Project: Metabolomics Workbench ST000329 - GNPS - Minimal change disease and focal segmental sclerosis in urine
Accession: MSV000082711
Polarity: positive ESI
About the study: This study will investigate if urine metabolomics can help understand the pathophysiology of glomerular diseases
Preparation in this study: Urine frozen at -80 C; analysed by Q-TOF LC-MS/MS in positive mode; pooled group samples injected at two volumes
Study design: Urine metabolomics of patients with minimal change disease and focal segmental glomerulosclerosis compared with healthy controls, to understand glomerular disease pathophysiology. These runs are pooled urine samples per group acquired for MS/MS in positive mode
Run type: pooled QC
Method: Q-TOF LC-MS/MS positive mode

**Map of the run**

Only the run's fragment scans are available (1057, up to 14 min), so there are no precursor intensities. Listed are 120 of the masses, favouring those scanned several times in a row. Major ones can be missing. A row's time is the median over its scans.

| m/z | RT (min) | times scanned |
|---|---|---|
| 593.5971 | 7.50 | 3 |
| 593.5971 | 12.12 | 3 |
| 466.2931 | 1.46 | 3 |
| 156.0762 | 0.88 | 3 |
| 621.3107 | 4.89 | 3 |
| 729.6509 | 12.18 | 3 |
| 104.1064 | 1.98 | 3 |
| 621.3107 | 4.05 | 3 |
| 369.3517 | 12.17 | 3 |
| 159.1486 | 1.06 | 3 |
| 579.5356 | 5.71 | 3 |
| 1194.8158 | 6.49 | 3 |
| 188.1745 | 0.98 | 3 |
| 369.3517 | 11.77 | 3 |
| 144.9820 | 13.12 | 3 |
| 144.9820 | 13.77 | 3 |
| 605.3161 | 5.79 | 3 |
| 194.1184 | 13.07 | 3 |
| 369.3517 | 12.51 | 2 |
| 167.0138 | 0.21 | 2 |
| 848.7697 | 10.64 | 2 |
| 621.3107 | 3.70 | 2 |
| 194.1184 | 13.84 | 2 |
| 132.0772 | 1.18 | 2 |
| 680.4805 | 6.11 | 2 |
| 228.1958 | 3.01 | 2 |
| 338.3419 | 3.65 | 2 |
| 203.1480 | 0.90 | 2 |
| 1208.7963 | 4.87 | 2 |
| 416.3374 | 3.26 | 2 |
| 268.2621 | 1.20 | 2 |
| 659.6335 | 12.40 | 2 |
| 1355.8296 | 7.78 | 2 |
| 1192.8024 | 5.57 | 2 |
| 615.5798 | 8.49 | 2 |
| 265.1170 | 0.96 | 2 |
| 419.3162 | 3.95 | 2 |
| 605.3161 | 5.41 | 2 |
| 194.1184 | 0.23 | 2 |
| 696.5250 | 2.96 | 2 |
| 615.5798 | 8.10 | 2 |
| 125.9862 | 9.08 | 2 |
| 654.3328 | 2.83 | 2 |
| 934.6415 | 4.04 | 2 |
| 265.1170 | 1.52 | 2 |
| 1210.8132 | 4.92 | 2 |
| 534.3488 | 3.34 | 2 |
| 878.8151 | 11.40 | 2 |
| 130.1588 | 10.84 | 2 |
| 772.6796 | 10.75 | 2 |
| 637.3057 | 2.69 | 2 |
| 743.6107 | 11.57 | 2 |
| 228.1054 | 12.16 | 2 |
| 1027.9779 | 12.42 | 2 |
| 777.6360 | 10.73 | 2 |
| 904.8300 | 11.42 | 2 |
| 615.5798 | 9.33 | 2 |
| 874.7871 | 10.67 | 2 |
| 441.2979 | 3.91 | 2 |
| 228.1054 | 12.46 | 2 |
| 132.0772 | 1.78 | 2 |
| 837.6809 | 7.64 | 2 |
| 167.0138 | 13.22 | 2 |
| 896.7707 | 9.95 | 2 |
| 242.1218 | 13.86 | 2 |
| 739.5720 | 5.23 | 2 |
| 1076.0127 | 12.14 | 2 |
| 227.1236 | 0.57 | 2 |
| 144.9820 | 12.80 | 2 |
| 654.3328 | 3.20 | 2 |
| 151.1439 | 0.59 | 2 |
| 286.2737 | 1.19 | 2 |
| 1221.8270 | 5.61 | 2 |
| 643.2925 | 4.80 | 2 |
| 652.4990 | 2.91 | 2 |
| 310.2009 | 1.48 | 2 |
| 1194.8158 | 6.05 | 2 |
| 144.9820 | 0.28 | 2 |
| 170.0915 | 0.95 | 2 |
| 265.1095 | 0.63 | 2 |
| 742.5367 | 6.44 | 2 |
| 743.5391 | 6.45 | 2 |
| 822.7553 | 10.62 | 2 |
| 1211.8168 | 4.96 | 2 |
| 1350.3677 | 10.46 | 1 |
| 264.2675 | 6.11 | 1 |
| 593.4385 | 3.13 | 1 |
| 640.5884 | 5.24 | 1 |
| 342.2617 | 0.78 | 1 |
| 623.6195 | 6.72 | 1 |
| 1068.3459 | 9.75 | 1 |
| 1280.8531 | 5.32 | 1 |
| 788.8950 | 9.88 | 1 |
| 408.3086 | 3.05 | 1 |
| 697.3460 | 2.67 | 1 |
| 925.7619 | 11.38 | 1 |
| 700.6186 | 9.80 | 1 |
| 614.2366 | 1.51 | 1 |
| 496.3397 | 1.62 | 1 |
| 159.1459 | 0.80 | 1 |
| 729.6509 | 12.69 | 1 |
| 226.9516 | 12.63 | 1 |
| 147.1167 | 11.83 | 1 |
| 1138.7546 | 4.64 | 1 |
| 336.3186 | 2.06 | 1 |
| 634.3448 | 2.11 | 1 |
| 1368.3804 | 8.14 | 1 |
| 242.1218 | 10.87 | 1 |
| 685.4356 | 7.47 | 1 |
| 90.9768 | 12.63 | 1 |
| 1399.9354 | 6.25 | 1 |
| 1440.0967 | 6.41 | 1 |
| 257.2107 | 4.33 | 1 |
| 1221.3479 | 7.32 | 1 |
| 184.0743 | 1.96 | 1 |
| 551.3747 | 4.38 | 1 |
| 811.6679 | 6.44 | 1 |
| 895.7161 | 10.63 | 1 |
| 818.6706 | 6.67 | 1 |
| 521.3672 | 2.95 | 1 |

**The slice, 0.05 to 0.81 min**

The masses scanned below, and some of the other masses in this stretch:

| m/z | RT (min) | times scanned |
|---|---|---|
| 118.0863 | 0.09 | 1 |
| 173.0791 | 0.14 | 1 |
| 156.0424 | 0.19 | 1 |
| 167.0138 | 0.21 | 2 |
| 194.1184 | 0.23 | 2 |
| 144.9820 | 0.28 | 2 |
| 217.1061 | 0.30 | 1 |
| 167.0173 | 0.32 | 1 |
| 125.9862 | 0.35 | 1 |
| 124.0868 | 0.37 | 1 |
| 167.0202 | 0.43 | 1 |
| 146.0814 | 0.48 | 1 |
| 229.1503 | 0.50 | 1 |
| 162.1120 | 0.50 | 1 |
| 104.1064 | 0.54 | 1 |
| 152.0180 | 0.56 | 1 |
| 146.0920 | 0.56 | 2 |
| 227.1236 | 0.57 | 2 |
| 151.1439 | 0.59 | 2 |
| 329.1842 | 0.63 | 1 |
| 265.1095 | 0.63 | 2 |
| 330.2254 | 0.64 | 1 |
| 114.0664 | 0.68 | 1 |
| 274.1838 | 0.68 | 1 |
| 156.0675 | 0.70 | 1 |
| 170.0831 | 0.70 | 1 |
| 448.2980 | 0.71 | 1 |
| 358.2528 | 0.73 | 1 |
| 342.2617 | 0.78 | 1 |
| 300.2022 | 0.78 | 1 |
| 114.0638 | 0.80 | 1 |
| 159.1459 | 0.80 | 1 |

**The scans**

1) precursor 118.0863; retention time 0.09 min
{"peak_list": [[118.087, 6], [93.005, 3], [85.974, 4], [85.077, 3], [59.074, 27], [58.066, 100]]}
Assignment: The ion is C5H12NO2+. Confidence 0.99.
Peak assignments: 58.066 C3H8N+ (loss of C2H4O2)

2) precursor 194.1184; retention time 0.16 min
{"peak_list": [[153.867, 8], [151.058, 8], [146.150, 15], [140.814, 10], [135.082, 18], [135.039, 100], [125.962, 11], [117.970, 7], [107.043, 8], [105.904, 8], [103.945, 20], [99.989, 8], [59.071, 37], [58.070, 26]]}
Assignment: The ion is C11H16NO2+. A better scan would help confirm this. Some main peaks are unassigned, so the spectrum may be mixed.

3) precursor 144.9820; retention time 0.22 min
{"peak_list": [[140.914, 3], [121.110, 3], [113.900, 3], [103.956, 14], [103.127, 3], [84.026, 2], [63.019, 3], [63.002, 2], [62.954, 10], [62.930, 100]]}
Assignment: Likely inorganic or metal-containing ion. A better scan would help confirm this. Confidence 0.76.

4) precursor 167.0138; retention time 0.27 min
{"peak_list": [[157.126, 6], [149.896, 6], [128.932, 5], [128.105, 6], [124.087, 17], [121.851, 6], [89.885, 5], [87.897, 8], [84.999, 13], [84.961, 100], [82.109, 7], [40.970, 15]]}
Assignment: Likely inorganic or metal-containing ion. A better scan would help confirm this. Confidence 0.60.

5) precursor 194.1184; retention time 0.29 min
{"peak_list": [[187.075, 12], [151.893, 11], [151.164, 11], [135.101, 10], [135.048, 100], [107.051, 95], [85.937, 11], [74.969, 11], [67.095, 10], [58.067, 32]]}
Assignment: Best ion formula, uncertain: C11H16NO2+. A better scan would help confirm this. Some main peaks are unassigned, so the spectrum may be mixed.

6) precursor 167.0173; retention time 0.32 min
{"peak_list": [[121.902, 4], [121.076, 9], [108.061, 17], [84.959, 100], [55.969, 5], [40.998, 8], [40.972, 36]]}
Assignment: Likely inorganic or metal-containing ion. Confidence 0.80.

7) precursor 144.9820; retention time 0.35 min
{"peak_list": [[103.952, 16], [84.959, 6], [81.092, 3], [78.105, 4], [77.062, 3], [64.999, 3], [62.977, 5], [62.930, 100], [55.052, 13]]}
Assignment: Likely inorganic or metal-containing ion. Confidence 0.80.

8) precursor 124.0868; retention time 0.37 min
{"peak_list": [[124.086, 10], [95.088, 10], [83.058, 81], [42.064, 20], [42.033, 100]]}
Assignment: The ion is C6H10N3+. Some main peaks are unassigned, so the spectrum may be mixed.

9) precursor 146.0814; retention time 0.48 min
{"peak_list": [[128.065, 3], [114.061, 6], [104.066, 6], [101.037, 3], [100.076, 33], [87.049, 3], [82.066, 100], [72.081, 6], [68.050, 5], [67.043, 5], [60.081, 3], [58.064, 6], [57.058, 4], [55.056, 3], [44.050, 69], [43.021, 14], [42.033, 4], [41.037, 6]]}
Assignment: The ion is C6H12NO3+. Confidence 0.98.
Possible structures for C6H11NO3 [M+H]+ (probability): O=C(O)C1CCC(O)CN1: 0.05 | 1-amino-3-hydroxy-2-methylcyclobutane-1-carboxylic acid, CC1C(O)CC1(N)C(=O)O: 0.04 | CN1CC(O)CC1C(=O)O: 0.04 | other: 0.87
Peak assignments: 41.037 C3H5+ | 44.050 C2H6N+ | 58.064 C3H8N+ (loss of C3H4O3) | 68.050 C4H6N+ (loss of C2H6O3) | 72.081 C4H10N+ (loss of C2H2O3) | 82.066 C5H8N+ (loss of CH2O2 + H2O) | 100.076 C5H10NO+ (loss of CH2O2)

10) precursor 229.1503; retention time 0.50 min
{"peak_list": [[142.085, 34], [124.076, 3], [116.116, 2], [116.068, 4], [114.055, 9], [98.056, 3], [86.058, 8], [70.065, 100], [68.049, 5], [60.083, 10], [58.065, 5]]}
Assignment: Small ions: 58.065 C3H8N+.

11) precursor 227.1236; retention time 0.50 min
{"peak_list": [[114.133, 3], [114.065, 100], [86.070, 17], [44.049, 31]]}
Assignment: The ion is C8H15N6O2+. Confidence 0.96.
Peak assignments: 44.049 C2H6N+ | 86.070 C3H8N3+ | 114.065 C4H8N3O+

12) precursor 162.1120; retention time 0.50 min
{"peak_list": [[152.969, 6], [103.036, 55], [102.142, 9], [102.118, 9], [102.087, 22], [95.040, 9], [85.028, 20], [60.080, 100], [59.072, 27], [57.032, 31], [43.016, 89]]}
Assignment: The ion is C7H16NO3+. Confidence 1.00. Likely class: Organonitrogen compounds.
Peak assignments: 43.016 C2H3O+ | 57.032 C3H5O+ | 60.080 C3H10N+ | 85.028 C4H5O2+

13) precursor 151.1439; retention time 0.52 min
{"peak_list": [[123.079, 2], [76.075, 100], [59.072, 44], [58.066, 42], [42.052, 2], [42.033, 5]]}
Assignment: The ion is C6H19N2O2+. Confidence 1.00.
Peak assignments: 42.033 C2H4N+ | 58.066 C3H8N+ | 76.075 C3H10NO+ (loss of C3H9NO)

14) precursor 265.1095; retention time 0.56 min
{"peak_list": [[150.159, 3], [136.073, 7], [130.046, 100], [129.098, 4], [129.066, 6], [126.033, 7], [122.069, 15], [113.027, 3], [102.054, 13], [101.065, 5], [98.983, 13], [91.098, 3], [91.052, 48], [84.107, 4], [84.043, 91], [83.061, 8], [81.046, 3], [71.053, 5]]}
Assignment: Best ion formula, uncertain: C12H17N4OS+. This spectrum alone may not be enough to confirm it.

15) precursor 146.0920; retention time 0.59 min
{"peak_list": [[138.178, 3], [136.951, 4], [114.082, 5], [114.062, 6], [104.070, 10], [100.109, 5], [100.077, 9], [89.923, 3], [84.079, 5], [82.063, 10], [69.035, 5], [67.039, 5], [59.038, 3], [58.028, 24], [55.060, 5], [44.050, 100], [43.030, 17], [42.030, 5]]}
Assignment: Small ions: 104.070 C4H10NO2+, 100.077 C5H10NO+, 58.028 C2H4NO+, 44.050 C2H6N+. Tentative formulas, best first: C5H12N3O2+ 0.20.

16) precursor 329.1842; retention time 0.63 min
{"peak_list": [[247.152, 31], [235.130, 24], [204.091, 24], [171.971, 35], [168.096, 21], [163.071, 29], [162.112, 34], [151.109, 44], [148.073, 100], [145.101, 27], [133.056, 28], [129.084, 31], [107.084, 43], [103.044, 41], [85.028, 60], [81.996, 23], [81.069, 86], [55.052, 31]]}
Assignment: Small ions: 145.101 C11H13+, 85.028 C4H5O2+, 81.069 C6H9+.

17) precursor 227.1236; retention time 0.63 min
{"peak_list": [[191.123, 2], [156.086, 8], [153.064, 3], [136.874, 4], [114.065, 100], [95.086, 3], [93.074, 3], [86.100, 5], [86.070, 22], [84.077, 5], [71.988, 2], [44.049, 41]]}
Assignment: The ion is C8H15N6O2+. Confidence 0.96.
Peak assignments: 44.049 C2H6N+ | 86.070 C3H8N3+ | 114.065 C4H8N3O+ | 156.086 C5H10N5O+ (loss of C3H5NO)

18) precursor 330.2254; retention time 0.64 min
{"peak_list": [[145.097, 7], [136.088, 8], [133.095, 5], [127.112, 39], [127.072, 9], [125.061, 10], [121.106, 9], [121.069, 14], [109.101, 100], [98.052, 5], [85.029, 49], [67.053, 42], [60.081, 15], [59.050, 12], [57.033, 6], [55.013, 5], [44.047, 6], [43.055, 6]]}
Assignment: Lipid: CAR 10:1;O (C17H31NO5, [M+H]+). Only the carbons, unsaturation and extra oxygens of the chain are known.
Peak assignments: 43.055 C3H7+ | 57.033 C3H5O+ | 60.081 C3H10N+ | 67.053 C5H7+ | 85.029 C4H5O2+ | 109.101 C8H13+ | 125.061 C7H9O2+ | 127.112 C8H15O+

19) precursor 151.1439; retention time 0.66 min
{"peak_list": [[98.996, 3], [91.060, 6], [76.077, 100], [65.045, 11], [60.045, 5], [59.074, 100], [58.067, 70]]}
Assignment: Best ion formula, uncertain: C6H19N2O2+. This spectrum alone may not be enough to confirm it.

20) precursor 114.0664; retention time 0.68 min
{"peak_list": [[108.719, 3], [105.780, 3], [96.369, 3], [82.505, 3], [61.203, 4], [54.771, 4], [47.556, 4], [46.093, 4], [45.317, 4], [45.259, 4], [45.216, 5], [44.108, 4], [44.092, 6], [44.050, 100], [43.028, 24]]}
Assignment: The ion is C4H8N3O+. Possibly formed in the source. Confidence 1.00.
Peak assignments: 44.050 C2H6N+ (loss of C2H2N2O)

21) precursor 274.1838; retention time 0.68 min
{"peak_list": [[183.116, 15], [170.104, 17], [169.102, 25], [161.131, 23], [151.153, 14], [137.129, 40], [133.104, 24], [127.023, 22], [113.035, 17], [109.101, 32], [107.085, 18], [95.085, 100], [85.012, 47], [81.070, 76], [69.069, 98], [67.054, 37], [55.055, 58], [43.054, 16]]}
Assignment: Small ions: 109.101 C8H13+, 81.070 C6H9+, 69.069 C5H9+, 67.054 C5H7+, 55.055 C4H7+, 43.054 C3H7+. Tentative formulas, best first: C14H28NO2S+ 0.26.

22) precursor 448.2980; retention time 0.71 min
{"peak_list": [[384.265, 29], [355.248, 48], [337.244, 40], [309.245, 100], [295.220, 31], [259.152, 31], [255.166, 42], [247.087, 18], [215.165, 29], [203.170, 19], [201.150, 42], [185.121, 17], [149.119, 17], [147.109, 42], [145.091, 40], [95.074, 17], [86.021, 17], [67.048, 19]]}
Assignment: No annotation.

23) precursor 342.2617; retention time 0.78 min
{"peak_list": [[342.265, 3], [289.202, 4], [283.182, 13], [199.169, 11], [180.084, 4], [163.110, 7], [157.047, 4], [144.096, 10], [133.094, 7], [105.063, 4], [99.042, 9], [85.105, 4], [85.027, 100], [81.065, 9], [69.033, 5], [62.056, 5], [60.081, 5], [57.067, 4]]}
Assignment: The ion is C19H36NO4+. Some main peaks are unassigned, so the spectrum may be mixed.

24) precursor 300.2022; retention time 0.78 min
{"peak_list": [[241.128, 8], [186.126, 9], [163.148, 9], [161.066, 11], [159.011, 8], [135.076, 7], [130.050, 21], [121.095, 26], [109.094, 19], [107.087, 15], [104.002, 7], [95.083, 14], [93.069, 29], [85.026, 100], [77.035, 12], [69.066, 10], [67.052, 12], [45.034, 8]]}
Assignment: Small ions: 163.148 C12H19+, 121.095 C4H13N2O2+, 45.034 C2H5O+.

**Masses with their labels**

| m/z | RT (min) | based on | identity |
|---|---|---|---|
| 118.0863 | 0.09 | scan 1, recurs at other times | C5H12NO2+ (perhaps background, or a peak's tail) |
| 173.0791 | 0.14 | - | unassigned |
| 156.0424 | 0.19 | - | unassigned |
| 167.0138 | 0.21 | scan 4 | probably an inorganic or metal-containing ion |
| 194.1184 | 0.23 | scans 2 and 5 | probably C11H16NO2+ (the spectrum may be mixed) |
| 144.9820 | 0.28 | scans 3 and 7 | probably an inorganic or metal-containing ion |
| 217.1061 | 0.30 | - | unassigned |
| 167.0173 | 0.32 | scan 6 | probably an inorganic or metal-containing ion |
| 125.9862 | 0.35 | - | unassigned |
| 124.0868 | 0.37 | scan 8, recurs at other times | probably C6H10N3+ (the spectrum may be mixed) (perhaps background, or a peak's tail) |
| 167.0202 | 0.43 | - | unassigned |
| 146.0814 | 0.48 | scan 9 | C6H12NO3+ |
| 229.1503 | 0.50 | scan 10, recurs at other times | unassigned (perhaps background, or a peak's tail) |
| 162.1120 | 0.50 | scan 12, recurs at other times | C7H16NO3+ (perhaps background, or a peak's tail) |
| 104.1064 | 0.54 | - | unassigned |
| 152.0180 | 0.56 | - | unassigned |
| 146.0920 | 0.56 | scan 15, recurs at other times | unassigned (perhaps background, or a peak's tail) |
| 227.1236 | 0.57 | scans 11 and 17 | C8H15N6O2+ |
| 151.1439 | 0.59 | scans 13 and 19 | C6H19N2O2+ |
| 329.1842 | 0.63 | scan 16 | unassigned |
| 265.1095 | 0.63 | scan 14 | tentatively C12H17N4OS+ |
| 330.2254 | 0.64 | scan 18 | CAR 10:1;O, C17H31NO5 [M+H]+ |
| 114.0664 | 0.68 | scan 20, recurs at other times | C4H8N3O+ (perhaps background, or a peak's tail) |
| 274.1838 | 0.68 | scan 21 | unassigned |
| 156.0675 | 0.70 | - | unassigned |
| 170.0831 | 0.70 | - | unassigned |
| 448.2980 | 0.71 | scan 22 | unassigned |
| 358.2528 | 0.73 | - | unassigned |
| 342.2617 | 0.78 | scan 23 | probably C19H36NO4+ (the spectrum may be mixed) |
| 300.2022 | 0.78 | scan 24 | unassigned |
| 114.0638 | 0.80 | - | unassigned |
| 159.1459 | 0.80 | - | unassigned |